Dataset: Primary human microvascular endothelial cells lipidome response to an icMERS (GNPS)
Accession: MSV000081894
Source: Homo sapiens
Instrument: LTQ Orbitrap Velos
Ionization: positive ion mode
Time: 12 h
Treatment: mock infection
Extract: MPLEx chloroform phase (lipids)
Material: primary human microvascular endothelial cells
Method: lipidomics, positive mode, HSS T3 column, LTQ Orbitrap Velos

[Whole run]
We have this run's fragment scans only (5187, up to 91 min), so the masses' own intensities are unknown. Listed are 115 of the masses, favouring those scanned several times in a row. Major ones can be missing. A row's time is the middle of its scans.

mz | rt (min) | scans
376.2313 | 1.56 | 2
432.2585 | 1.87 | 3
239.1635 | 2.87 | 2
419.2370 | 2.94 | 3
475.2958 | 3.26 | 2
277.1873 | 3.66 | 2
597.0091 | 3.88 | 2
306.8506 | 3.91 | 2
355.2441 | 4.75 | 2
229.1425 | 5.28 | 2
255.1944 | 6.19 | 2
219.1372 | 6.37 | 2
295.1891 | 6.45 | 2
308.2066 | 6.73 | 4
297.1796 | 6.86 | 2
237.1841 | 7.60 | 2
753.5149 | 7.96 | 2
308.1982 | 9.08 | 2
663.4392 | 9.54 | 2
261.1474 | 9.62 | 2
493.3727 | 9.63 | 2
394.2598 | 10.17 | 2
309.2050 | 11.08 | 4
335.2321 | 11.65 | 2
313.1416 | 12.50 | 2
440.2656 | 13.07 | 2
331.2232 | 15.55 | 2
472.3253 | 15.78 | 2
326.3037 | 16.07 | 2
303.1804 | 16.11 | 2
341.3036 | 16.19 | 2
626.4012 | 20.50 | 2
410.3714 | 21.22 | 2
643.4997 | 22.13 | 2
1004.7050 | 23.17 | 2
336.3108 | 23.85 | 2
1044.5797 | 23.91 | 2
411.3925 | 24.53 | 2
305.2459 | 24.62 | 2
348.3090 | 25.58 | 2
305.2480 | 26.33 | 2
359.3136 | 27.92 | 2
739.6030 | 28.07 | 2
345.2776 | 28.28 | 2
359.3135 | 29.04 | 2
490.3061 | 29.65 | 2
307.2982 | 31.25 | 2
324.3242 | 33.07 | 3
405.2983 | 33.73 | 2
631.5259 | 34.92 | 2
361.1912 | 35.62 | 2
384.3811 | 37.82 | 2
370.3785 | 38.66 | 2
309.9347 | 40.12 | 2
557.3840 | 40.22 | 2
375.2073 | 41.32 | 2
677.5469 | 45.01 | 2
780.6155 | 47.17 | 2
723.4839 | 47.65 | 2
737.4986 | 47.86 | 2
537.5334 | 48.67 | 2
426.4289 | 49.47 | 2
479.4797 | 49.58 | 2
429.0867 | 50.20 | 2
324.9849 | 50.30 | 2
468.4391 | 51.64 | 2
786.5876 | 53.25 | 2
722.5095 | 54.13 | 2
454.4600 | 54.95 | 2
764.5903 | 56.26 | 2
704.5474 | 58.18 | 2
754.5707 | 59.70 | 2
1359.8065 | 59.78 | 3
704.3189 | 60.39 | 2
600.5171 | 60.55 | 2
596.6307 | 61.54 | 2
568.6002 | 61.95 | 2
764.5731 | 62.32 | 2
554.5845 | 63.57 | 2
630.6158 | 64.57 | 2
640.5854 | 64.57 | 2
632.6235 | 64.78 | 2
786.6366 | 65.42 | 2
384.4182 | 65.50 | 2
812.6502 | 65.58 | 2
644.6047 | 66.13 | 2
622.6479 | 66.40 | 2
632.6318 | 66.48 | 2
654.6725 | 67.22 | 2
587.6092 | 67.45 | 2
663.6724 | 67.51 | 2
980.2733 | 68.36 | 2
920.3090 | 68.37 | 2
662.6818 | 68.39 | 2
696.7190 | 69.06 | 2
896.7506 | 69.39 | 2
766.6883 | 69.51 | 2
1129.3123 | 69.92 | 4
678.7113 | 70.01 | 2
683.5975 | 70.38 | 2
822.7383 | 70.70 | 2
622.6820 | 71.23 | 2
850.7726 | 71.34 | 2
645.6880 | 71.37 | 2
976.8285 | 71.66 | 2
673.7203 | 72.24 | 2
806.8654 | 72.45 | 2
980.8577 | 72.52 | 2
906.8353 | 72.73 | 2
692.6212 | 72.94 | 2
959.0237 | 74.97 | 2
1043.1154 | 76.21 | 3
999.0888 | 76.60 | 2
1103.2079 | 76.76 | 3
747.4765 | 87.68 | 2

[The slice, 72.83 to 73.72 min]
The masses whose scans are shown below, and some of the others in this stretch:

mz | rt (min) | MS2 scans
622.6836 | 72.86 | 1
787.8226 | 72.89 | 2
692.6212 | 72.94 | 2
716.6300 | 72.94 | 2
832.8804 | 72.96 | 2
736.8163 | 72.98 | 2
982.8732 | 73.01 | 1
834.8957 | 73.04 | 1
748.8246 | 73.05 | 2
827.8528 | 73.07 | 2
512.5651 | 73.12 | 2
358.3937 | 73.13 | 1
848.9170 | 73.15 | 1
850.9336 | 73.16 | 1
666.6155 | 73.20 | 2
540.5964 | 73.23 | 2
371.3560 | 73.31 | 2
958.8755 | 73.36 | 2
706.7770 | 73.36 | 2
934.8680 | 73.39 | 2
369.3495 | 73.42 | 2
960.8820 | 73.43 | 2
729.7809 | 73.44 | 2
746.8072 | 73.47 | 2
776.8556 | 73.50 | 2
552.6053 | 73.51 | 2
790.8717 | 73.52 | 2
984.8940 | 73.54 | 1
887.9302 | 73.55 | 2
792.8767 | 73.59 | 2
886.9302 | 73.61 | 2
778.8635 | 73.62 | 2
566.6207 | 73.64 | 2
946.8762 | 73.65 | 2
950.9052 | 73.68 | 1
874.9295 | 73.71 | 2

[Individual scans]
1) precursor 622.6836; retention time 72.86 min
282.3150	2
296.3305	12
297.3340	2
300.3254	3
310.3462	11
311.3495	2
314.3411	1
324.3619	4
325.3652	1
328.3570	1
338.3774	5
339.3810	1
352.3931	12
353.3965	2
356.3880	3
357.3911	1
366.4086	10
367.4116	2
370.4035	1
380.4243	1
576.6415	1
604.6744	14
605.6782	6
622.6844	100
C42H88NO+; most likely C42H87NO as [M+H]+. No structure assigned. Estimated probability 0.83.
Peaks: 282.3150: C19H40N+ | 296.3305: C20H42N+ | 300.3254: C19H42NO+ | 310.3462: C21H44N+ | 314.3411: C20H44NO+ | 324.3619: C22H46N+ | 338.3774: C23H48N+ | 352.3931: C24H50N+ | 356.3880: C23H50NO+ | 366.4086: C25H52N+ | 370.4035: C24H52NO+ | 380.4243: C26H54N+ | 576.6415: C40H82N+ loss of C2H6O | 604.6744: C42H86N+ loss of H2O | 622.6844: C42H88NO+ precursor

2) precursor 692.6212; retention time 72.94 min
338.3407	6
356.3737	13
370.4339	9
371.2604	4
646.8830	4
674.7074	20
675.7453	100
Likely inorganic or metal-containing ion. Estimated probability 0.65.

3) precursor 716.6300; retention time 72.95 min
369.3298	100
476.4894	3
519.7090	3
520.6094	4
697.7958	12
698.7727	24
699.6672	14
Tentative composition C49H82NO2+. This scan alone may not settle the call. Some main peaks are unassigned, so the spectrum may be mixed.

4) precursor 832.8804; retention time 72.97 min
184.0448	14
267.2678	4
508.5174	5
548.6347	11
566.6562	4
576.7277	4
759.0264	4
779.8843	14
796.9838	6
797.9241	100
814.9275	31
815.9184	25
Tentative composition C56H114NO2+. This scan alone may not settle the call. Some main peaks are unassigned, so the spectrum may be mixed.

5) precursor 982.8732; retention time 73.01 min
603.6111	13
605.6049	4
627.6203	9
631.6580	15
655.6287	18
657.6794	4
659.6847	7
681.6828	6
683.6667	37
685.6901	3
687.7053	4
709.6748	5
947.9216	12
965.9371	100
Tentative composition C63H116NO6+. Some main peaks are unassigned, so the spectrum may be mixed.

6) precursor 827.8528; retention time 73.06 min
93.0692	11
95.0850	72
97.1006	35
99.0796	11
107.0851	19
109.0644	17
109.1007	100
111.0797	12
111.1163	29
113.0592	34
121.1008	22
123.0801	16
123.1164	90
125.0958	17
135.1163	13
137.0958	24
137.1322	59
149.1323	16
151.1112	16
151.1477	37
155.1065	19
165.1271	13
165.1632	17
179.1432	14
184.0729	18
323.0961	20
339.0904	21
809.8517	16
Fragments with one fitting formula: 165.1632 C12H21+, 165.1271 C11H17O+, 155.1065 C9H15O2+, 151.1477 C11H19+, 151.1112 C10H15O+, 149.1323 C11H17+, 137.1322 C10H17+, 137.0958 C9H13O+, 135.1163 C10H15+, 125.0958 C8H13O+, 123.1164 C9H15+, 123.0801 C8H11O+, 121.1008 C9H13+, 111.1163 C8H15+, 109.1007 C8H13+, 109.0644 C7H9O+, 107.0851 C8H11+, 97.1006 C7H13+, 95.0850 C7H11+, 93.0692 C7H9+.

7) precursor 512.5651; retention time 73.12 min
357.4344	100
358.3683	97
Tentative composition C34H72NO+. What was isolated is the M+2 isotope of that ion.

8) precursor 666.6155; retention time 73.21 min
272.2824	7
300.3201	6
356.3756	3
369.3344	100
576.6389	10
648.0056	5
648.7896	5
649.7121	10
The ion is C45H80NO2+. This scan alone may not settle the call.

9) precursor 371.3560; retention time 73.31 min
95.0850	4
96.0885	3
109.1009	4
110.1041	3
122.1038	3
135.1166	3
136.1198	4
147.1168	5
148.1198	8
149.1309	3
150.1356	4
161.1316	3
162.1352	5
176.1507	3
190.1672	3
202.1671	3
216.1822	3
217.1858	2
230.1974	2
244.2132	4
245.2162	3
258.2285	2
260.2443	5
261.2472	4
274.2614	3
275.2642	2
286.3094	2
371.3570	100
Fragments with one fitting formula: 161.1316 C12H17+, 147.1168 C11H15+, 135.1166 C10H15+, 109.1009 C8H13+, 95.0850 C7H11+.

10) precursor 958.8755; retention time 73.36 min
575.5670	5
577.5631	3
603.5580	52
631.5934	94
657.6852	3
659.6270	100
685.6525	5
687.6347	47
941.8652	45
Tentative composition C61H116NO6+.

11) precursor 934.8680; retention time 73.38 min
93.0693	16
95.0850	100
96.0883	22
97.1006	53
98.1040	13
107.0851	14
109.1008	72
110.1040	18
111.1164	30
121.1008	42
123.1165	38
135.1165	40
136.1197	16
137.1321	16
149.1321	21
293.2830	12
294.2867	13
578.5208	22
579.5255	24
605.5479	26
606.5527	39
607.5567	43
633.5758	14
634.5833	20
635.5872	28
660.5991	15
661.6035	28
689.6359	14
Tentative composition C59H114NO6+. What was isolated is the M+2 isotope of that ion. Estimated probability 0.51.

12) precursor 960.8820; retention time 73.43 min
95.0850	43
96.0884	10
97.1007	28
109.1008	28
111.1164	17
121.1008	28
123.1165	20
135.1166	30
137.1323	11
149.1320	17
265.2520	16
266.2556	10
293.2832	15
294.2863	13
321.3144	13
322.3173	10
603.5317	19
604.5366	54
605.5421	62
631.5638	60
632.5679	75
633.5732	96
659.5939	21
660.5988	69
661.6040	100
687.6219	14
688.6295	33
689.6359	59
Tentative composition C61H116NO6+. What was isolated is the M+2 isotope of that ion.

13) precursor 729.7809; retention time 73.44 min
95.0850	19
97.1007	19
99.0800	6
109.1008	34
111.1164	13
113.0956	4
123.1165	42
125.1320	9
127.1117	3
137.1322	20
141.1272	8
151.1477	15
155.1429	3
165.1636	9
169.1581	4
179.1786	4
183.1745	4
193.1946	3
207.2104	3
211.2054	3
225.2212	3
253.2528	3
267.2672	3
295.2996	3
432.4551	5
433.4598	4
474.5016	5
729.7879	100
Tentative formulas, best first: C51H101O+ 0.90. The first would be C51H100O as [M+H]+. Under C51H101O+: fragment formulas: 295.2996 C20H39O+, 267.2672 C18H35O+, 253.2528 C17H33O+, 225.2212 C15H29O+, 211.2054 C14H27O+, 207.2104 C15H27+, 193.1946 C14H25+, 183.1745 C12H23O+, 179.1786 C13H23+, 169.1581 C11H21O+, 165.1636 C12H21+, 155.1429 C10H19O+, 151.1477 C11H19+, 141.1272 C9H17O+, 137.1322 C10H17+, 127.1117 C8H15O+, 125.1320 C9H17+, 123.1165 C9H15+, 113.0956 C7H13O+, 111.1164 C8H15+, 109.1008 C8H13+, 99.0800 C6H11O+, 97.1007 C7H13+, 95.0850 C7H11+.

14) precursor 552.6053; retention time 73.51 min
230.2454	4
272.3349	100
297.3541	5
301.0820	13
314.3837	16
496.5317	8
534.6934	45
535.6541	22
The ion is C37H78NO+. This scan alone may not settle the call.

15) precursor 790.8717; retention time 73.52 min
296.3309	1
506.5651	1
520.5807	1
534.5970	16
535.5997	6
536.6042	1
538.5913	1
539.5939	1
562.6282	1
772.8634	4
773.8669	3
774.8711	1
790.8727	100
[M+H]+ of C54H111NO; a weak lead is N,N-dioctadecyloctadecan-1-amine oxide, CCCCCCCCCCCCCCCCCC[N+]([O-])(CCCCCCCCCCCCCCCCCC)CCCCCCCCCCCCCCCCCC or something close to it. Estimated probability 0.60.
Peaks: 296.3309: C20H42N+ | 506.5651: C35H72N+ | 520.5807: C36H74N+ | 534.5970: C37H76N+ | 538.5913: C36H76NO+ | 562.6282: C39H80N+ | 772.8634: C54H110N+ loss of H2O | 790.8727: C54H112NO+ precursor

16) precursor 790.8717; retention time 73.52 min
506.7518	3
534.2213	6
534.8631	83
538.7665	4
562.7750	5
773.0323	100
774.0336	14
Tentative composition C54H112NO+. This scan alone may not settle the call.

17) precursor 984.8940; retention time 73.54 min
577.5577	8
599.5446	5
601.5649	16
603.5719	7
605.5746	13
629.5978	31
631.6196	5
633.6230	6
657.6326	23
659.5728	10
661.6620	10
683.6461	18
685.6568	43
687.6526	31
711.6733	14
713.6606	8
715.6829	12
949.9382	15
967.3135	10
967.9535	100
Tentative composition C63H118NO6+.

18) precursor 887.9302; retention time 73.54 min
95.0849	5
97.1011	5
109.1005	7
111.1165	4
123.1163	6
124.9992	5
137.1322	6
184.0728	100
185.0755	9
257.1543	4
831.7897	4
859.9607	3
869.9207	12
Neutral losses: H2O to 869.9207. Fragments with one fitting formula: 137.1322 C10H17+, 123.1163 C9H15+, 109.1005 C8H13+, 95.0849 C7H11+.

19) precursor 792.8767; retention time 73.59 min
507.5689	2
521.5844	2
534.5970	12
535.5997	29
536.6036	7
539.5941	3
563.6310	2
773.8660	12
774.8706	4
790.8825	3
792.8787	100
Tentative composition C54H112NO+. What was isolated is the M+2 isotope of that ion.

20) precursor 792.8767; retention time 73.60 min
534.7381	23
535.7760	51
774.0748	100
Tentative composition C54H112NO+. What was isolated is the M+2 isotope of that ion.

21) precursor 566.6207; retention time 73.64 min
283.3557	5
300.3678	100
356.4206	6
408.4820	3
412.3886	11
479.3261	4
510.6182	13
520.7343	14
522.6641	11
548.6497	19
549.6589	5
The ion is C38H80NO+. This scan alone may not settle the call.

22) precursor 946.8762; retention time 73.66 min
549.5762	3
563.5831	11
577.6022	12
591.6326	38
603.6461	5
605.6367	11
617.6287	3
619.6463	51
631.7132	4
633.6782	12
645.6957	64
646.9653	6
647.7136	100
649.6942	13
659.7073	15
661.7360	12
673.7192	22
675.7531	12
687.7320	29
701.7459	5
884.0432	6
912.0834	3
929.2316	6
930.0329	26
Tentative composition C60H116NO6+.

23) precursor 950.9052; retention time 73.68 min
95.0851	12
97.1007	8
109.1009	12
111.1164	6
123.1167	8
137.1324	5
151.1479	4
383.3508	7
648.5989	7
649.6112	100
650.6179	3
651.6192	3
Tentative composition C60H120NO6+.
Peaks: 95.0851: C7H11+ | 97.1007: C7H13+ | 109.1009: C8H13+ | 111.1164: C8H15+ | 123.1167: C9H15+ | 137.1324: C10H17+ | 383.3508: C24H47O3+ | 649.6112: C42H81O4+

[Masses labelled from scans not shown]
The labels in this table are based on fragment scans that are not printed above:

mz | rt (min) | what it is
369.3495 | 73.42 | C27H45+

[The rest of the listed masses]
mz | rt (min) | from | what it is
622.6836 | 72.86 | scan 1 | probably C42H87NO [M+H]+
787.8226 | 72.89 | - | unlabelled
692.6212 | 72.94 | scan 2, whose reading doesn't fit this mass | unlabelled
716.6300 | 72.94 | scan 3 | tentatively C49H82NO2+ (the spectrum may be mixed)
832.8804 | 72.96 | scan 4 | tentatively C56H114NO2+ (the spectrum may be mixed)
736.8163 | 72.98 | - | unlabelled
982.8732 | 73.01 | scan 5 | tentatively C63H116NO6+ (the spectrum may be mixed)
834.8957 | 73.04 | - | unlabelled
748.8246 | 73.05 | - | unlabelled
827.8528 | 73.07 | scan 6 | unlabelled
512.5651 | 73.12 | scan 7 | perhaps an isotope peak of C34H72NO+
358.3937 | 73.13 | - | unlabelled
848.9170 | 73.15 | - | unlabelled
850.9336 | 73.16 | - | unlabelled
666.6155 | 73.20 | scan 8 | probably C45H80NO2+
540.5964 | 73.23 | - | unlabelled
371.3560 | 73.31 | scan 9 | unlabelled
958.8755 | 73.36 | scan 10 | tentatively C61H116NO6+
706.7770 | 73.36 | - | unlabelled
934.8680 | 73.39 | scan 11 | perhaps an isotope peak of C59H114NO6+
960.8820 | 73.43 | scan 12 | perhaps an isotope peak of C61H116NO6+
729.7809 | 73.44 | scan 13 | unlabelled
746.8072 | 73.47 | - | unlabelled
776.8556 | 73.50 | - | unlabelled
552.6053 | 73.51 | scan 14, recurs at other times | probably C37H78NO+ (perhaps background, or a peak's tail)
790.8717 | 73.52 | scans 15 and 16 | tentatively N,N-dioctadecyloctadecan-1-amine oxide or an isomer, C54H111NO [M+H]+, usually a lab contaminant
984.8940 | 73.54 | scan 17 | tentatively C63H118NO6+
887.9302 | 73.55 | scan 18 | unlabelled
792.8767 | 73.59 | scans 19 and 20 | perhaps an isotope peak of C54H112NO+
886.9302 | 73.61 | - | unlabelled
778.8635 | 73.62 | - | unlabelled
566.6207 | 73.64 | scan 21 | probably C38H80NO+
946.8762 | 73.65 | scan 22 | tentatively C60H116NO6+
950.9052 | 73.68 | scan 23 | tentatively C60H120NO6+
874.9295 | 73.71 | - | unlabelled